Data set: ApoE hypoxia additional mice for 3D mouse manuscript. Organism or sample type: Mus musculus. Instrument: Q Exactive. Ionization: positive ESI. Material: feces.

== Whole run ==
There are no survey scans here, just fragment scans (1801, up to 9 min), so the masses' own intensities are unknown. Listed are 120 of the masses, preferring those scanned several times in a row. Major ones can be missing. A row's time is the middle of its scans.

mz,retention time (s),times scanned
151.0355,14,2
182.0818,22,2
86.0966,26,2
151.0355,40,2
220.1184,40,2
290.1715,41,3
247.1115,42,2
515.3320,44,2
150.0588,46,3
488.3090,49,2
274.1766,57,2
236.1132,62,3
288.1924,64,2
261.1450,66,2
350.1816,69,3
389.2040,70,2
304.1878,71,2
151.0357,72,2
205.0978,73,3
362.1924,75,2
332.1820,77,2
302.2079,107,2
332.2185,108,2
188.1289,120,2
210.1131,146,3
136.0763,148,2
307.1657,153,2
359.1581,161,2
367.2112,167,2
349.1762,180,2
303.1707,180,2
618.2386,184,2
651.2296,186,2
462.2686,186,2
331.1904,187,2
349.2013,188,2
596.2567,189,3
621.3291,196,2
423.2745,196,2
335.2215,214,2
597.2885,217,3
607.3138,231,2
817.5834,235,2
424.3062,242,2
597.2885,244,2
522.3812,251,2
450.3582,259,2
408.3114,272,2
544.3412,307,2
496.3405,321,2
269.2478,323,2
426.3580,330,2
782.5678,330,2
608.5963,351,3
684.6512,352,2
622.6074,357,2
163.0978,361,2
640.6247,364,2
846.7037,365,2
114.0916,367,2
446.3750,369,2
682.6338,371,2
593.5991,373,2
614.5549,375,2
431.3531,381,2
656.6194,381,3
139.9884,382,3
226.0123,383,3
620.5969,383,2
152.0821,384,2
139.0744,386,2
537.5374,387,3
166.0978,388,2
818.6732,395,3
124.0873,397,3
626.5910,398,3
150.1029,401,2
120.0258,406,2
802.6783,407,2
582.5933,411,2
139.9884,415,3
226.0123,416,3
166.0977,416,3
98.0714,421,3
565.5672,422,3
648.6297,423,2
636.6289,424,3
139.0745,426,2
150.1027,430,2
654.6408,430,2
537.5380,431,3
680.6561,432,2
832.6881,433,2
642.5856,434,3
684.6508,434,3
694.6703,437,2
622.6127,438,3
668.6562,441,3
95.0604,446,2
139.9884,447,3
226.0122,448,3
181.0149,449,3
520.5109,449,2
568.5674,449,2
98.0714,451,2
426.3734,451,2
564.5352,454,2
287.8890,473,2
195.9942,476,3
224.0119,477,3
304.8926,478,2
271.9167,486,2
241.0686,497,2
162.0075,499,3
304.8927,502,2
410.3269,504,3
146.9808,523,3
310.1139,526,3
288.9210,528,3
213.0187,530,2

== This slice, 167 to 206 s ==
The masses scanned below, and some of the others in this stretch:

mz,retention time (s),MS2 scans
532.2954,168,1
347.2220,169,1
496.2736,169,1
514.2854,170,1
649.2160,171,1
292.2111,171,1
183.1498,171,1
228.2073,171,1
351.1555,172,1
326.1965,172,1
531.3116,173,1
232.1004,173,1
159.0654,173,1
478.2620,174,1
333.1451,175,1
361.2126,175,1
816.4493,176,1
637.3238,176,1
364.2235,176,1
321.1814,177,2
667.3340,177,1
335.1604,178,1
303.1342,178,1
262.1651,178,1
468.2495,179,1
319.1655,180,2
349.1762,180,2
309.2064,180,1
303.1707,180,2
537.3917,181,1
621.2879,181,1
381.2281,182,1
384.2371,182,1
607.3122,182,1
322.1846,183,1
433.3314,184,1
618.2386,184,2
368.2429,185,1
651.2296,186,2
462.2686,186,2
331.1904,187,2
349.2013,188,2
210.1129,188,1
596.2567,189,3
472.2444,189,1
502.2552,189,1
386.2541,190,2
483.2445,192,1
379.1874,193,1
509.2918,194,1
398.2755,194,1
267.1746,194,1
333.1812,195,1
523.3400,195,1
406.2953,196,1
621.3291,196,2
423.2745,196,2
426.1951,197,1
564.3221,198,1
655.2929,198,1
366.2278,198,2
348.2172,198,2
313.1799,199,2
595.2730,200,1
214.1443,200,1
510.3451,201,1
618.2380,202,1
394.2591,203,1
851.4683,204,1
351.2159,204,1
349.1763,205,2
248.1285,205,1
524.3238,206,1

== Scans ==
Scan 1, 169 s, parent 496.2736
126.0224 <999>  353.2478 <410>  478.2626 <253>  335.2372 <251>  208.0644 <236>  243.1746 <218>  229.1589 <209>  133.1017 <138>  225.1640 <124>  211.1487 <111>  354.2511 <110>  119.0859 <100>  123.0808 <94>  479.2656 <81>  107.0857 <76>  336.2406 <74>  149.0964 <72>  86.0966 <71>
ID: Likely formula C26H41NO6S ([M+H]+, ion C26H42NO6S+). Confidence 0.81.
Fragment ions: 86.0966 C5H12N+; 107.0857 C8H11+; 119.0859 C9H11+; 123.0808 C8H11O+; 126.0224 C2H8NO3S+; 133.1017 C10H13+; 149.0964 C10H13O+; 208.0644 C7H14NO4S+; 211.1487 C16H19+; 225.1640 C17H21+; 229.1589 C16H21O+; 243.1746 C17H23O+; 335.2372 C24H31O+; 353.2478 C24H33O2+; 478.2626 C26H40NO5S+ (loss of H2O)
Ranked candidates for C26H41NO6S [M+H]+: CC(CCC(=O)NCCS(=O)(=O)O)C1CCC2C3CCC4CC(=O)CCC4(C)C3=CC(O)C12C (in silico), p=0.12; CC(CCC(=O)NCCS(=O)(=O)O)C1CCC2C3CC(O)C4=CC(=O)CCC4(C)C3CCC12C (in silico), p=0.04; not listed, p=0.84

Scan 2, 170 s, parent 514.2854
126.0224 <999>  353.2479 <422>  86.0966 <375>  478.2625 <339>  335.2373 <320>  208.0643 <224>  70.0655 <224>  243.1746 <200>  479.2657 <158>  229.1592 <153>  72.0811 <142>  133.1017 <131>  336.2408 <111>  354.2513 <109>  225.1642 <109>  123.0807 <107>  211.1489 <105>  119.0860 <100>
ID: Likely CC(CCC(=O)NCCS(=O)(=O)O)C1CCC2C3C(O)CC4CC(=O)CCC4(C)C3CC(O)C12C or a close isomer (C26H43NO7S, [M+H]+). Confidence 0.72. Class: Steroids and steroid derivatives.
Fragment ions: 70.0655 C4H8N+; 72.0811 C4H10N+; 86.0966 C5H12N+; 119.0860 C9H11+; 123.0807 C8H11O+; 126.0224 C2H8NO3S+; 133.1017 C10H13+; 208.0643 C7H14NO4S+; 211.1489 C16H19+; 225.1642 C17H21+; 229.1592 C16H21O+; 243.1746 C17H23O+; 335.2373 C24H31O+; 353.2479 C24H33O2+; 478.2625 C26H40NO5S+ (loss of 2 H2O)

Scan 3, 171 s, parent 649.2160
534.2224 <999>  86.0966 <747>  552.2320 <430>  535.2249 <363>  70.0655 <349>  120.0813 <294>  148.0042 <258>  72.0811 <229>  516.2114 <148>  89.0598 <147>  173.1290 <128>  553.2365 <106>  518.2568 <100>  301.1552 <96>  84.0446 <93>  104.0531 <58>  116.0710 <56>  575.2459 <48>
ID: Level 4: C22H42N4O14PS+.
Fragment ions: 70.0655 C4H8N+; 72.0811 C4H10N+; 84.0446 C4H6NO+; 86.0966 C5H12N+; 89.0598 C4H9O2+; 104.0531 C4H10NS+; 116.0710 C5H10NO2+; 120.0813 C8H10N+; 173.1290 C8H17N2O2+

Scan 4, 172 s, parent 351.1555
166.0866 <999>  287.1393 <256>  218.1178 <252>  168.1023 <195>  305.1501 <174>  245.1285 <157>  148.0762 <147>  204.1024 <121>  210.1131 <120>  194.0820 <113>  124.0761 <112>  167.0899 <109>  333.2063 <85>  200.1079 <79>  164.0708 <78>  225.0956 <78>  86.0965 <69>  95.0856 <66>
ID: Ion formula probably C17H23N2O6+. Confidence 0.53.
Fragment ions: 86.0965 C5H12N+; 95.0856 C7H11+; 124.0761 C7H10NO+; 148.0762 C9H10NO+; 164.0708 C9H10NO2+; 166.0866 C9H12NO2+; 168.1023 C9H14NO2+; 194.0820 C10H12NO3+; 200.1079 C13H14NO+; 204.1024 C12H14NO2+; 210.1131 C11H16NO3+; 218.1178 C13H16NO2+; 245.1285 C14H17N2O2+; 287.1393 C16H19N2O3+ (loss of CH2O2 + H2O); 305.1501 C16H21N2O4+ (loss of CH2O2)

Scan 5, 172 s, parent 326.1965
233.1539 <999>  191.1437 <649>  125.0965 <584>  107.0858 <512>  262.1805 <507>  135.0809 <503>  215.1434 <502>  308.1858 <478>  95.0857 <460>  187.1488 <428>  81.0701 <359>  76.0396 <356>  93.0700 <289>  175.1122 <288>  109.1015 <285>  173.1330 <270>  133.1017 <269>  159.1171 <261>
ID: Ion formula C17H28NO5+; adduct and structure open. Confidence 0.98.
Fragment ions: 76.0396 C2H6NO2+; 81.0701 C6H9+; 93.0700 C7H9+; 95.0857 C7H11+; 107.0858 C8H11+; 109.1015 C8H13+; 125.0965 C8H13O+; 133.1017 C10H13+; 135.0809 C9H11O+; 159.1171 C12H15+; 173.1330 C13H17+; 175.1122 C12H15O+; 187.1488 C14H19+; 191.1437 C13H19O+; 215.1434 C15H19O+; 233.1539 C15H21O2+ (loss of C2H7NO3); 262.1805 C16H24NO2+ (loss of CH2O2 + H2O); 308.1858 C17H26NO4+ (loss of H2O)

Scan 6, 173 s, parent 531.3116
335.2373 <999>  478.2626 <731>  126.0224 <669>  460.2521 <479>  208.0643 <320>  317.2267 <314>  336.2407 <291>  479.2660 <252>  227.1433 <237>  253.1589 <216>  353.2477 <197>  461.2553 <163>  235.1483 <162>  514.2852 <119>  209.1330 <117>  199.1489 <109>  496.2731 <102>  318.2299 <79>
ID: Elutes with scan 2, and the two masses fit one molecule, C26H43NO7S, as [M+H]+ there and [M+NH4]+ here. That would make the ion C26H47N2O7S+.
Fragment ions: 126.0224 C2H8NO3S+; 199.1489 C15H19+; 208.0643 C7H14NO4S+; 227.1433 C16H19O+; 460.2521 C26H38NO4S+; 478.2626 C26H40NO5S+ (loss of 2 H2O + NH3); 496.2731 C26H42NO6S+ (loss of H2O + NH3); 514.2852 C26H44NO7S+ (loss of NH3)
Ranked candidates for C26H43NO7S [M+NH4]+: 7-oxo-taurodeoxycholate, CC(CCC(=O)NCCS(=O)(=O)O)C1CCC2C3C(=O)CC4CC(O)CCC4(C)C3CC(O)C12C, p=0.44; not listed, p=0.56

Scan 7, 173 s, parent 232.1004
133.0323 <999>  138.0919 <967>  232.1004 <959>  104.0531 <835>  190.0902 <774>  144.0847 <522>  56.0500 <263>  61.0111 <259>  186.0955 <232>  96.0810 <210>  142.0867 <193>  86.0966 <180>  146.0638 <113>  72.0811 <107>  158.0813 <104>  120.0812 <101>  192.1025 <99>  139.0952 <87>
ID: Ion formula probably C10H18NO3S+. Confidence 0.77.
Fragment ions: 56.0500 C3H6N+; 61.0111 C2H5S+; 72.0811 C4H10N+; 86.0966 C5H12N+; 96.0810 C6H10N+; 104.0531 C4H10NS+; 120.0812 C8H10N+; 133.0323 C5H9O2S+ (loss of C5H9NO); 138.0919 C8H12NO+ (loss of C2H6O2S); 142.0867 C7H12NO2+ (loss of C3H6OS); 144.0847 C7H14NS+ (loss of C3H4O3); 146.0638 C6H12NOS+ (loss of C4H6O2); 158.0813 C7H12NO3+ (loss of C3H6S); 186.0955 C9H16NOS+ (loss of CH2O2); 190.0902 C8H16NO2S+ (loss of C2H2O); 232.1004 C10H18NO3S+ (precursor)
Ranked candidates for C10H17NO3S [M+H]+: CSCCC(NC(C)=CC(C)=O)C(=O)O (in silico), p=0.19; not listed, p=0.81

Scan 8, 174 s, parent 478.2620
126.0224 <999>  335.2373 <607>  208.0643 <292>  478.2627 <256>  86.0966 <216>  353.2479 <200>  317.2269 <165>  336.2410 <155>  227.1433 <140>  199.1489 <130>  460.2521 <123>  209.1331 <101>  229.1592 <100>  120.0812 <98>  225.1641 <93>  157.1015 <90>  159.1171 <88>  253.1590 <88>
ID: Comes out with scan 1, and the two masses fit one molecule, C26H41NO6S, as [M+H]+ there and [M+H-H2O]+ here. That would make the ion C26H40NO5S+.
Fragment ions: 86.0966 C5H12N+; 120.0812 C8H10N+; 126.0224 C2H8NO3S+; 157.1015 C12H13+; 159.1171 C12H15+; 199.1489 C15H19+; 208.0643 C7H14NO4S+; 209.1331 C16H17+; 225.1641 C17H21+; 227.1433 C16H19O+; 229.1592 C16H21O+; 253.1590 C18H21O+; 317.2269 C24H29+; 335.2373 C24H31O+; 353.2479 C24H33O2+; 460.2521 C26H38NO4S+ (loss of H2O); 478.2627 C26H40NO5S+ (precursor)

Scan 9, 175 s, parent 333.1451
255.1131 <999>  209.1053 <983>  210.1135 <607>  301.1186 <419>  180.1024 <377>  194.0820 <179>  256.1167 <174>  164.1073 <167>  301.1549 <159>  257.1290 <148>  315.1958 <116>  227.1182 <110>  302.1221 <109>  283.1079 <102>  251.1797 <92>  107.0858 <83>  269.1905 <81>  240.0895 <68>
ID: Likely formula C17H20N2O5 ([M+H]+, ion C17H21N2O5+). Confidence 0.93.
Fragment ions: 107.0858 C8H11+; 164.1073 C10H14NO+; 180.1024 C10H14NO2+; 194.0820 C10H12NO3+; 209.1053 C11H15NO3+•; 210.1135 C11H16NO3+; 227.1182 C14H15N2O+; 255.1131 C15H15N2O2+ (loss of C2H6O3); 257.1290 C15H17N2O2+ (loss of C2H4O3); 283.1079 C16H15N2O3+; 301.1186 C16H17N2O4+ (loss of CH4O)

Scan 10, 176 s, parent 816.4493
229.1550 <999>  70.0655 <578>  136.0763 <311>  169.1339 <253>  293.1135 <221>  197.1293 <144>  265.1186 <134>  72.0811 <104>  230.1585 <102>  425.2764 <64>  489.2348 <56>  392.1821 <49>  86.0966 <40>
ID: Likely formula C40H61N7O11 ([M+H]+, ion C40H62N7O11+). Confidence 0.91.
Fragment ions: 70.0655 C4H8N+; 72.0811 C4H10N+; 86.0966 C5H12N+; 136.0763 C8H10NO+; 169.1339 C9H17N2O+; 197.1293 C10H17N2O2+; 229.1550 C11H21N2O3+; 265.1186 C13H17N2O4+; 293.1135 C14H17N2O5+

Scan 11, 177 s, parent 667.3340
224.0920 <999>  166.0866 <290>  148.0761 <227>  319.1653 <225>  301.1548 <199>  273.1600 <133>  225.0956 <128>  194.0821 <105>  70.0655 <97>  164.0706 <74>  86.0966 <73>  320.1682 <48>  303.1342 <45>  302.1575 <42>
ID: Low-mass fragments fit 86.0966 C5H12N+, 70.0655 C4H8N+.

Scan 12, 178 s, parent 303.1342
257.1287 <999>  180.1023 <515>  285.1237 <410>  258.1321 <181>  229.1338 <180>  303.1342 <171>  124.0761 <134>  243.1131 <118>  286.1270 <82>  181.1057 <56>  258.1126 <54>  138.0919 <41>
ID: Ion formula C16H19N2O4+; adduct and structure open. Confidence 0.99.
Fragment ions: 124.0761 C7H10NO+; 138.0919 C8H12NO+; 180.1023 C10H14NO2+; 229.1338 C14H17N2O+ (loss of C2H2O3); 243.1131 C14H15N2O2+ (loss of C2H4O2); 257.1287 C15H17N2O2+ (loss of CH2O2); 258.1126 C15H16NO3+ (loss of CH3NO); 285.1237 C16H17N2O3+ (loss of H2O); 303.1342 C16H19N2O4+ (precursor)

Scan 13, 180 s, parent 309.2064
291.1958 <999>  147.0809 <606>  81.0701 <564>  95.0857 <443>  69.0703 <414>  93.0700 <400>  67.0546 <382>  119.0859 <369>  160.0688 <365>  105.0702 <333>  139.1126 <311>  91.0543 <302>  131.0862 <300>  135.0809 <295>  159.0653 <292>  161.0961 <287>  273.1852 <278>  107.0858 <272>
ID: Ion formula C18H29O4+; adduct and structure open. Confidence 1.00.
Fragment ions: 67.0546 C5H7+; 69.0703 C5H9+; 81.0701 C6H9+; 91.0543 C7H7+; 93.0700 C7H9+; 95.0857 C7H11+; 105.0702 C8H9+; 107.0858 C8H11+; 119.0859 C9H11+; 131.0862 C10H11+; 135.0809 C9H11O+; 139.1126 C9H15O+; 147.0809 C10H11O+; 159.0653 C7H11O4+; 161.0961 C11H13O+; 273.1852 C18H25O2+ (loss of 2 H2O); 291.1958 C18H27O3+ (loss of H2O)

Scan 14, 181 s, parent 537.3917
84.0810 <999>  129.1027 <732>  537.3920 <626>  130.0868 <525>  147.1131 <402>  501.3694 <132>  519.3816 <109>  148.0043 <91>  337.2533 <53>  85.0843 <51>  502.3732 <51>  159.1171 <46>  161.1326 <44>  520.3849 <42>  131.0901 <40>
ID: Likely formula C30H52N2O6 ([M+H]+, ion C30H53N2O6+). Confidence 0.98. Class: Steroids and steroid derivatives.
Fragment ions: 84.0810 C5H10N+; 129.1027 C6H13N2O+; 130.0868 C6H12NO2+; 147.1131 C6H15N2O2+; 159.1171 C12H15+; 161.1326 C12H17+; 501.3694 C30H49N2O4+ (loss of 2 H2O); 519.3816 C30H51N2O5+ (loss of H2O); 537.3920 C30H53N2O6+ (precursor)
Ranked candidates for C30H52N2O6 [M+H]+: Lys-bMCA, CC(CCC(=O)NC(CCCCN)C(=O)O)C1CCC2C3C(O)C(O)C4CC(O)CCC4(C)C3CCC12C (in silico), p=0.07; Lys-CA, CC(CCC(=O)NC(CCCCN)C(=O)O)C1CCC2C3C(O)CC4CC(O)CCC4(C)C3CC(O)C12C, p=0.05; not listed, p=0.88

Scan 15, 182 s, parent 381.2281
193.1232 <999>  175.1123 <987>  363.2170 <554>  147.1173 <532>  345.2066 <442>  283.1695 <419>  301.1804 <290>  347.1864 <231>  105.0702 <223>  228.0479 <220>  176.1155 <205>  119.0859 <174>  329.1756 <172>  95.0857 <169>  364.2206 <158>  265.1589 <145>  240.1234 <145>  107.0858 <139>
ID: Ion formula probably C21H33O6+. Confidence 0.88.
Fragment ions: 95.0857 C7H11+; 105.0702 C8H9+; 107.0858 C8H11+; 119.0859 C9H11+; 147.1173 C11H15+; 175.1123 C12H15O+; 193.1232 C12H17O2+; 265.1589 C19H21O+; 283.1695 C19H23O2+; 301.1804 C19H25O3+; 329.1756 C20H25O4+; 345.2066 C21H29O4+ (loss of 2 H2O); 347.1864 C20H27O5+; 363.2170 C21H31O5+ (loss of H2O)

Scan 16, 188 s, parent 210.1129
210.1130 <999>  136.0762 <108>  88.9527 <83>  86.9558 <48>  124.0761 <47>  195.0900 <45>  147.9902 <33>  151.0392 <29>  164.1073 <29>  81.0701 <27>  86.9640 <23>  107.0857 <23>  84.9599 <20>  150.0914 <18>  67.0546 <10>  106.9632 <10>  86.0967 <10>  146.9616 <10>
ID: Ion formula C11H16NO3+; adduct and structure open. Confidence 0.99.
Fragment ions: 67.0546 C5H7+; 81.0701 C6H9+; 86.0967 C5H12N+; 107.0857 C8H11+; 124.0761 C7H10NO+ (loss of C4H6O2); 136.0762 C8H10NO+ (loss of C3H6O2); 150.0914 C9H12NO+ (loss of C2H4O2); 151.0392 C8H7O3+ (loss of C3H9N); 164.1073 C10H14NO+ (loss of CH2O2); 195.0900 C10H13NO3+•; 210.1130 C11H16NO3+ (precursor)

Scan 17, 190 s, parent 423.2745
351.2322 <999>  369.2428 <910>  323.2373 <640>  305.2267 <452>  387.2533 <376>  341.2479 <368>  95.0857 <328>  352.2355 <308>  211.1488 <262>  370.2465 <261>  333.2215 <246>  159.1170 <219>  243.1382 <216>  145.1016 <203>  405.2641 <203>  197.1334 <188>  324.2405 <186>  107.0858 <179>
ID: Ion formula C24H39O6+; adduct and structure open. Confidence 1.00.
Fragment ions: 95.0857 C7H11+; 107.0858 C8H11+; 145.1016 C11H13+; 159.1170 C12H15+; 197.1334 C15H17+; 211.1488 C16H19+; 305.2267 C23H29+; 323.2373 C23H31O+; 333.2215 C24H29O+; 341.2479 C23H33O2+; 351.2322 C24H31O2+; 369.2428 C24H33O3+ (loss of 3 H2O); 387.2533 C24H35O4+ (loss of 2 H2O); 405.2641 C24H37O5+ (loss of H2O)

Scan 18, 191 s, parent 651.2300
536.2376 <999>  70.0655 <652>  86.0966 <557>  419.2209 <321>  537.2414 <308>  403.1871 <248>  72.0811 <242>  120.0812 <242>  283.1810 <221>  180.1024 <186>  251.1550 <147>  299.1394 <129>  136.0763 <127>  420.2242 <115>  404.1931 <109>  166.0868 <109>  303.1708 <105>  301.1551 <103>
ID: Formula C25H39N4O14P ([M+H]+), rings plus double bonds: 9. No structure assigned.
Fragment ions: 70.0655 C4H8N+; 72.0811 C4H10N+; 86.0966 C5H12N+; 120.0812 C8H10N+; 136.0763 C8H10NO+; 166.0868 C9H12NO2+; 180.1024 C10H14NO2+; 251.1550 C17H19N2+; 283.1810 C18H23N2O+; 299.1394 C17H19N2O3+; 301.1551 C17H21N2O3+; 303.1708 C17H23N2O3+

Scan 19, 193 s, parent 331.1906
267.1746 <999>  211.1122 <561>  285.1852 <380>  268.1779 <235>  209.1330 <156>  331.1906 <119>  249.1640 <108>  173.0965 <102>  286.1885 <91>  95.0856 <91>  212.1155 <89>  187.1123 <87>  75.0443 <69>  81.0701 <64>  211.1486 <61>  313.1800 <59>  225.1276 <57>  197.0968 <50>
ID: Ion formula C20H27O4+; adduct and structure open. Confidence 1.00. Class: Prenol lipids.
Fragment ions: 75.0443 C3H7O2+; 81.0701 C6H9+; 95.0856 C7H11+; 173.0965 C12H13O+; 187.1123 C13H15O+; 197.0968 C14H13O+; 209.1330 C16H17+; 211.1122 C15H15O+; 211.1486 C16H19+; 225.1276 C16H17O+; 249.1640 C19H21+; 267.1746 C19H23O+ (loss of CH2O2 + H2O); 285.1852 C19H25O2+ (loss of CH2O2); 313.1800 C20H25O3+ (loss of H2O); 331.1906 C20H27O4+ (precursor)

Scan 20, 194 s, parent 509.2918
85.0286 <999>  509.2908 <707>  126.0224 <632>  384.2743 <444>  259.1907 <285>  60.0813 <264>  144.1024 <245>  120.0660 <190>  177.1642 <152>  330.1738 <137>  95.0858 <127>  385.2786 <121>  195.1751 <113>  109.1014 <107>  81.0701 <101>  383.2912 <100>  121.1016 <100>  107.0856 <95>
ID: Likely formula C23H44N2O8S ([M+H]+, ion C23H45N2O8S+). Confidence 0.95.
Fragment ions: 60.0813 C3H10N+; 81.0701 C6H9+; 85.0286 C4H5O2+; 95.0858 C7H11+; 107.0856 C8H11+; 109.1014 C8H13+; 120.0660 C4H10NO3+; 121.1016 C9H13+; 126.0224 C2H8NO3S+; 144.1024 C7H14NO2+; 177.1642 C13H21+; 195.1751 C13H23O+; 259.1907 C14H27O4+; 330.1738 C16H28NO4S+; 383.2912 C21H39N2O4+; 384.2743 C21H38NO5+; 509.2908 C23H45N2O8S+ (precursor)
Ranked candidates for C23H44N2O8S [M+H]+: C[N+](C)(C)CC(CC(=O)[O-])OC(=O)CCCCCCCCCCCCC(=O)NCCS(=O)(=O)O (in silico), p=0.22; not listed, p=0.78

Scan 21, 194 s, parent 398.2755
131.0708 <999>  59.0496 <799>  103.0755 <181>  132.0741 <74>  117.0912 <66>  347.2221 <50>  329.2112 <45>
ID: Likely formula C18H36O8 ([M+NH4]+, ion C18H40NO8+). Confidence 0.97.
Fragment ions: 59.0496 C3H7O+; 103.0755 C5H11O2+; 117.0912 C6H13O2+; 131.0708 C6H11O3+
Ranked candidates for C18H36O8 [M+NH4]+: CC(O)COC(C)COC(C)COC(C)COC(C)COC(C)C(=O)O (in silico), p=0.20; CC(O)COC(C)COC(C)COC(C)C(=O)OC(C)COC(C)CO, p=0.03; not listed, p=0.77

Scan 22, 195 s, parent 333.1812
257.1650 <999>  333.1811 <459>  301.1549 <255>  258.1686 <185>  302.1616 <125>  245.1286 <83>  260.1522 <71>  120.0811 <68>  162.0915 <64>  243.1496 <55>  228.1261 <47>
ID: Likely formula C18H24N2O4 ([M+H]+, ion C18H25N2O4+). Confidence 0.98.
Fragment ions: 120.0811 C8H10N+; 162.0915 C10H12NO+; 243.1496 C15H19N2O+ (loss of C3H6O3); 245.1286 C14H17N2O2+ (loss of C4H8O2); 257.1650 C16H21N2O+ (loss of C2H4O3); 301.1549 C17H21N2O3+ (loss of CH4O); 302.1616 C17H22N2O3+•; 333.1811 C18H25N2O4+ (precursor)

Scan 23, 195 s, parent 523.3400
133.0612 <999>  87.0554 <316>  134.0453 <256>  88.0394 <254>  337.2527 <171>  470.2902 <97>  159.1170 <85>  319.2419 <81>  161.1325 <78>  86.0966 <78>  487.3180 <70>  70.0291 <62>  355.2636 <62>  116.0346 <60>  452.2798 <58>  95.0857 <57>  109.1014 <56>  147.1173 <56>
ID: Likely formula C28H46N2O7 ([M+H]+, ion C28H47N2O7+). Confidence 0.94. Class: Steroids and steroid derivatives.
Fragment ions: 70.0291 C3H4NO+; 86.0966 C5H12N+; 87.0554 C3H7N2O+; 88.0394 C3H6NO2+; 95.0857 C7H11+; 109.1014 C8H13+; 116.0346 C4H6NO3+; 133.0612 C4H9N2O3+; 134.0453 C4H8NO4+; 147.1173 C11H15+; 159.1170 C12H15+; 161.1325 C12H17+; 355.2636 C24H35O2+; 452.2798 C28H38NO4+; 470.2902 C28H40NO5+ (loss of 2 H2O + NH3); 487.3180 C28H43N2O5+ (loss of 2 H2O)

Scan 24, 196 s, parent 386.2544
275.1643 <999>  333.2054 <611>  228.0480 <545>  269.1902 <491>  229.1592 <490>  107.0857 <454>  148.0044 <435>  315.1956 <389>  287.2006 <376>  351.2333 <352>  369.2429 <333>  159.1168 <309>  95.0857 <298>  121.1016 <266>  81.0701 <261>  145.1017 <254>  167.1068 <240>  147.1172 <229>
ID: Likely formula C20H32O6 ([M+NH4]+, ion C20H36NO6+). Confidence 0.91.
Fragment ions: 81.0701 C6H9+; 95.0857 C7H11+; 107.0857 C8H11+; 121.1016 C9H13+; 145.1017 C11H13+; 147.1172 C11H15+; 159.1168 C12H15+; 167.1068 C10H15O2+; 269.1902 C19H25O+; 275.1643 C17H23O3+; 287.2006 C19H27O2+; 315.1956 C20H27O3+; 333.2054 C20H29O4+ (loss of 2 H2O + NH3)
Ranked candidates for C20H32O6 [M+NH4]+: CC1(C(=O)O)CCCC2(C)C1CCC1(O)C2CC2OC2(C(C)(C)O)C1O, p=0.11; not listed, p=0.89

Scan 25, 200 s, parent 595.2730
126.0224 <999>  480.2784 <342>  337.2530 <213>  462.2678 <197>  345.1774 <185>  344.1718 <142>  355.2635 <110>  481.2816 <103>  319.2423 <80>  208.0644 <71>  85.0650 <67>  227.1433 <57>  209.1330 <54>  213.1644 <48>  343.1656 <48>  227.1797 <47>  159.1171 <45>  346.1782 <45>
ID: Ion formula C26H47N2O9S2+; adduct and structure open. This ion alone may not settle the call. Confidence 0.97.
Fragment ions: 85.0650 C5H9O+; 126.0224 C2H8NO3S+; 159.1171 C12H15+; 208.0644 C7H14NO4S+; 213.1644 C16H21+; 227.1433 C16H19O+; 227.1797 C17H23+; 345.1774 C16H27NO7+•; 355.2635 C24H35O2+

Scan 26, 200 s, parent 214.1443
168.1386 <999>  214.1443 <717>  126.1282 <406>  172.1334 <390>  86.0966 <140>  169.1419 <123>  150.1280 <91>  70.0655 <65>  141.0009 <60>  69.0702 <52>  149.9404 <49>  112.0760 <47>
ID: Likely formula C11H19NO3 ([M+H]+, ion C11H20NO3+). Confidence 0.96.
Fragment ions: 69.0702 C5H9+; 70.0655 C4H8N+; 86.0966 C5H12N+; 112.0760 C6H10NO+; 126.1282 C8H16N+ (loss of C3H4O3); 150.1280 C10H16N+ (loss of CH2O2 + H2O); 168.1386 C10H18NO+ (loss of CH2O2); 172.1334 C9H18NO2+ (loss of C2H2O); 214.1443 C11H20NO3+ (precursor)
Ranked candidates for C11H19NO3 [M+H]+: 4-methyl-2-[[(Z)-4-oxopent-2-en-2-yl]amino]pentanoic acid, CC(=O)C=C(C)NC(CC(C)C)C(=O)O, p=0.30; CCC(C)C(NC(C)=CC(C)=O)C(=O)O (in silico), p=0.03; not listed, p=0.67

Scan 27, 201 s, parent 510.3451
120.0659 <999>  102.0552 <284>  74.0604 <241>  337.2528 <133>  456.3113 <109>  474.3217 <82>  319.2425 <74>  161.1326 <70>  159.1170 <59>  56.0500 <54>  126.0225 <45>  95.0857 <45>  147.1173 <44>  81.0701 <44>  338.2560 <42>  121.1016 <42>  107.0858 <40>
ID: Likely formula C28H47NO7 ([M+H]+, ion C28H48NO7+). Confidence 0.87.
Fragment ions: 56.0500 C3H6N+; 74.0604 C3H8NO+; 81.0701 C6H9+; 95.0857 C7H11+; 102.0552 C4H8NO2+; 107.0858 C8H11+; 120.0659 C4H10NO3+; 121.1016 C9H13+; 147.1173 C11H15+; 159.1170 C12H15+; 161.1326 C12H17+; 456.3113 C28H42NO4+ (loss of 3 H2O); 474.3217 C28H44NO5+ (loss of 2 H2O)
Ranked candidates for C28H47NO7 [M+H]+: Thr-bMCA, CC(O)C(NC(=O)CCC(C)C1CCC2C3C(O)C(O)C4CC(O)CCC4(C)C3CCC12C)C(=O)O (in silico), p=0.08; Thr-CA, CC(O)C(NC(=O)CCC(C)C1CCC2C3C(O)CC4CC(O)CCC4(C)C3CC(O)C12C)C(=O)O, p=0.05; not listed, p=0.87

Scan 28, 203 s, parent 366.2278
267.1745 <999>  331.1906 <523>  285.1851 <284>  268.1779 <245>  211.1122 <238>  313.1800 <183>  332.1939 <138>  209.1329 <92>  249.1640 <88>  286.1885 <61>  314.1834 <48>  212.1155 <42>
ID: Likely formula C20H28O5 ([M+NH4]+, ion C20H32NO5+). Confidence 0.95. Class: Prenol lipids.
Fragment ions: 249.1640 C19H21+; 267.1745 C19H23O+; 285.1851 C19H25O2+; 313.1800 C20H25O3+ (loss of 2 H2O + NH3); 331.1906 C20H27O4+ (loss of H2O + NH3)

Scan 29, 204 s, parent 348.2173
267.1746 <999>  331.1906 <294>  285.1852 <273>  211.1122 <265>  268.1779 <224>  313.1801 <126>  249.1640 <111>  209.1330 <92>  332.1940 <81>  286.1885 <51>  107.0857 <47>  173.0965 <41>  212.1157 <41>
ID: Likely formula C20H26O4 ([M+NH4]+, ion C20H30NO4+). Confidence 0.97.
Fragment ions: 107.0857 C8H11+; 173.0965 C12H13O+; 249.1640 C19H21+; 267.1746 C19H23O+; 285.1852 C19H25O2+ (loss of CH5NO2); 313.1801 C20H25O3+ (loss of H2O + NH3); 331.1906 C20H27O4+ (loss of NH3)
Ranked candidates for C20H26O4 [M+NH4]+: C=C(CO)c1ccc2c(c1)C(O)CC1C(C)(C(=O)O)CCCC21C, p=0.07; 15-Hydroxy-7-oxodehydroabietic acid, CC(C)(O)c1ccc2c(c1)C(=O)CC1C(C)(C(=O)O)CCCC21C, p=0.03; not listed, p=0.90

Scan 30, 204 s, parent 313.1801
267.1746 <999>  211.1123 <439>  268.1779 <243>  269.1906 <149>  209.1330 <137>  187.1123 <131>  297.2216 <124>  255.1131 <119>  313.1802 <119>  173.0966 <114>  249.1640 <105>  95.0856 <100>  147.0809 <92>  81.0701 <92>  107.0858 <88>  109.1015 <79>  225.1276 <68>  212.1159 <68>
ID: Elutes with scan 28, and together they fit one molecule, C20H28O5, as [M+NH4]+ there and [M+H-2H2O]+ here. The ion is then C20H25O3+.
Fragment ions: 81.0701 C6H9+; 95.0856 C7H11+; 107.0858 C8H11+; 109.1015 C8H13+; 147.0809 C10H11O+; 173.0966 C12H13O+; 187.1123 C13H15O+; 209.1330 C16H17+; 211.1123 C15H15O+; 225.1276 C16H17O+ (loss of C4H8O2); 249.1640 C19H21+ (loss of CH2O2 + H2O); 267.1746 C19H23O+ (loss of CH2O2); 269.1906 C19H25O+ (loss of CO2); 313.1802 C20H25O3+ (precursor)

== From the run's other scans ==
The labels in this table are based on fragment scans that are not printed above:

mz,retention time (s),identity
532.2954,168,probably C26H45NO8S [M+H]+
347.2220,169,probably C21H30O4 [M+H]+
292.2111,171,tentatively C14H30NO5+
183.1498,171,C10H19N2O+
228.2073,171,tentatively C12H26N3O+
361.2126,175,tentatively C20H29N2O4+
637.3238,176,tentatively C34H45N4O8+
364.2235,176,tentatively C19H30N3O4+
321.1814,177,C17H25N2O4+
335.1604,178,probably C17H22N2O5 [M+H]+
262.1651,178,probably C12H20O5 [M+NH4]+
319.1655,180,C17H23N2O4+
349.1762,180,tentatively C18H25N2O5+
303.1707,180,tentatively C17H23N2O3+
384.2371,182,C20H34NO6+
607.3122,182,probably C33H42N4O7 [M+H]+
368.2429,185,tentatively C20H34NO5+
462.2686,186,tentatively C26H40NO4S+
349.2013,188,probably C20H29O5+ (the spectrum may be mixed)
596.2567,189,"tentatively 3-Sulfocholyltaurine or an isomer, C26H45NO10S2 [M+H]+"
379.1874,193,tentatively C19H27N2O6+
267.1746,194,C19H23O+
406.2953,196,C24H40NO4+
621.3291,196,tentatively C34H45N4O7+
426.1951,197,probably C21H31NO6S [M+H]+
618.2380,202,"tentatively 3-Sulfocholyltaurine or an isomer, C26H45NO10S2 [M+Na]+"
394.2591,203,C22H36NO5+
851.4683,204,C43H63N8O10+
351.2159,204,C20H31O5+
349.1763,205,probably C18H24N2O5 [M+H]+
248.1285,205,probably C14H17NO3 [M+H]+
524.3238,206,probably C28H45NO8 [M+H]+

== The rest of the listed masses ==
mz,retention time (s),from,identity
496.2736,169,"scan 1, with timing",probably [M+H-H2O]+ of the molecule that gives 514.2854 (C26H43NO7S)
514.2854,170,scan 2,"likely CC(CCC(=O)NCCS(=O)(=O)O)C1CCC2C3C(O)CC4CC(=O)CCC4(C)C3CC(O)C12C or an isomer, C26H43NO7S [M+H]+"
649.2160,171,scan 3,C22H42N4O14PS+
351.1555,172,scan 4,tentatively C17H23N2O6+
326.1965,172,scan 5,C17H28NO5+
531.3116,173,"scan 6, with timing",probably [M+NH4]+ of the molecule that gives 514.2854 (C26H43NO7S)
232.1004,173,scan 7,tentatively C10H18NO3S+
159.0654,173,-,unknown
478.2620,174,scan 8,C26H40NO5S+
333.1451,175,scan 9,probably C17H20N2O5 [M+H]+
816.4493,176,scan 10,probably C40H61N7O11 [M+H]+
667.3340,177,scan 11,unknown
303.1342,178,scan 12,C16H19N2O4+
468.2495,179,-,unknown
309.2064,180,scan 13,C18H29O4+
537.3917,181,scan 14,probably C30H52N2O6 [M+H]+
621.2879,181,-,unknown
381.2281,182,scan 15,tentatively C21H33O6+
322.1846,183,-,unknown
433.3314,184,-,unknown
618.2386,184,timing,probably [M+Na]+ of the molecule that gives 596.2567 (tentatively 3-Sulfocholyltaurine or an isomer)
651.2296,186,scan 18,probably C25H39N4O14P [M+H]+
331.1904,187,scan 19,C20H27O4+
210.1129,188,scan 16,C11H16NO3+
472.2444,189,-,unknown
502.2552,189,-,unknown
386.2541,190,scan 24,probably C20H32O6 [M+NH4]+
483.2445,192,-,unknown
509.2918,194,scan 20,probably C23H44N2O8S [M+H]+
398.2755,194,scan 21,probably C18H36O8 [M+NH4]+
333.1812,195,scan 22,probably C18H24N2O4 [M+H]+
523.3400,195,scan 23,probably C28H46N2O7 [M+H]+
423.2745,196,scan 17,C24H39O6+
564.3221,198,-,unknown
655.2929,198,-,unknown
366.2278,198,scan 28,probably C20H28O5 [M+NH4]+
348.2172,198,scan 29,probably C20H26O4 [M+NH4]+
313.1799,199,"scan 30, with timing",probably [M+H-2H2O]+ of the molecule that gives 366.2278 (C20H28O5)
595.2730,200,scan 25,probably C26H47N2O9S2+
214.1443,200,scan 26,probably C11H19NO3 [M+H]+
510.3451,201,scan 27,probably C28H47NO7 [M+H]+

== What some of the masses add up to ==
- At 170 s, 3 masses probably come from one molecule, likely CC(CCC(=O)NCCS(=O)(=O)O)C1CCC2C3C(O)CC4CC(=O)CCC4(C)C3CC(O)C12C or an isomer (C26H43NO7S): 514.2854 [M+H]+, 531.3116 [M+NH4]+ and 496.2736 [M+H-H2O]+.
- At 189 s, 2 masses probably come from one molecule, tentatively 3-Sulfocholyltaurine or an isomer (C26H45NO10S2): 596.2567 [M+H]+ and 618.2386 [M+Na]+.
- At 198 s, 2 masses probably come from one molecule, C20H28O5: 366.2278 [M+NH4]+ and 313.1799 [M+H-2H2O]+.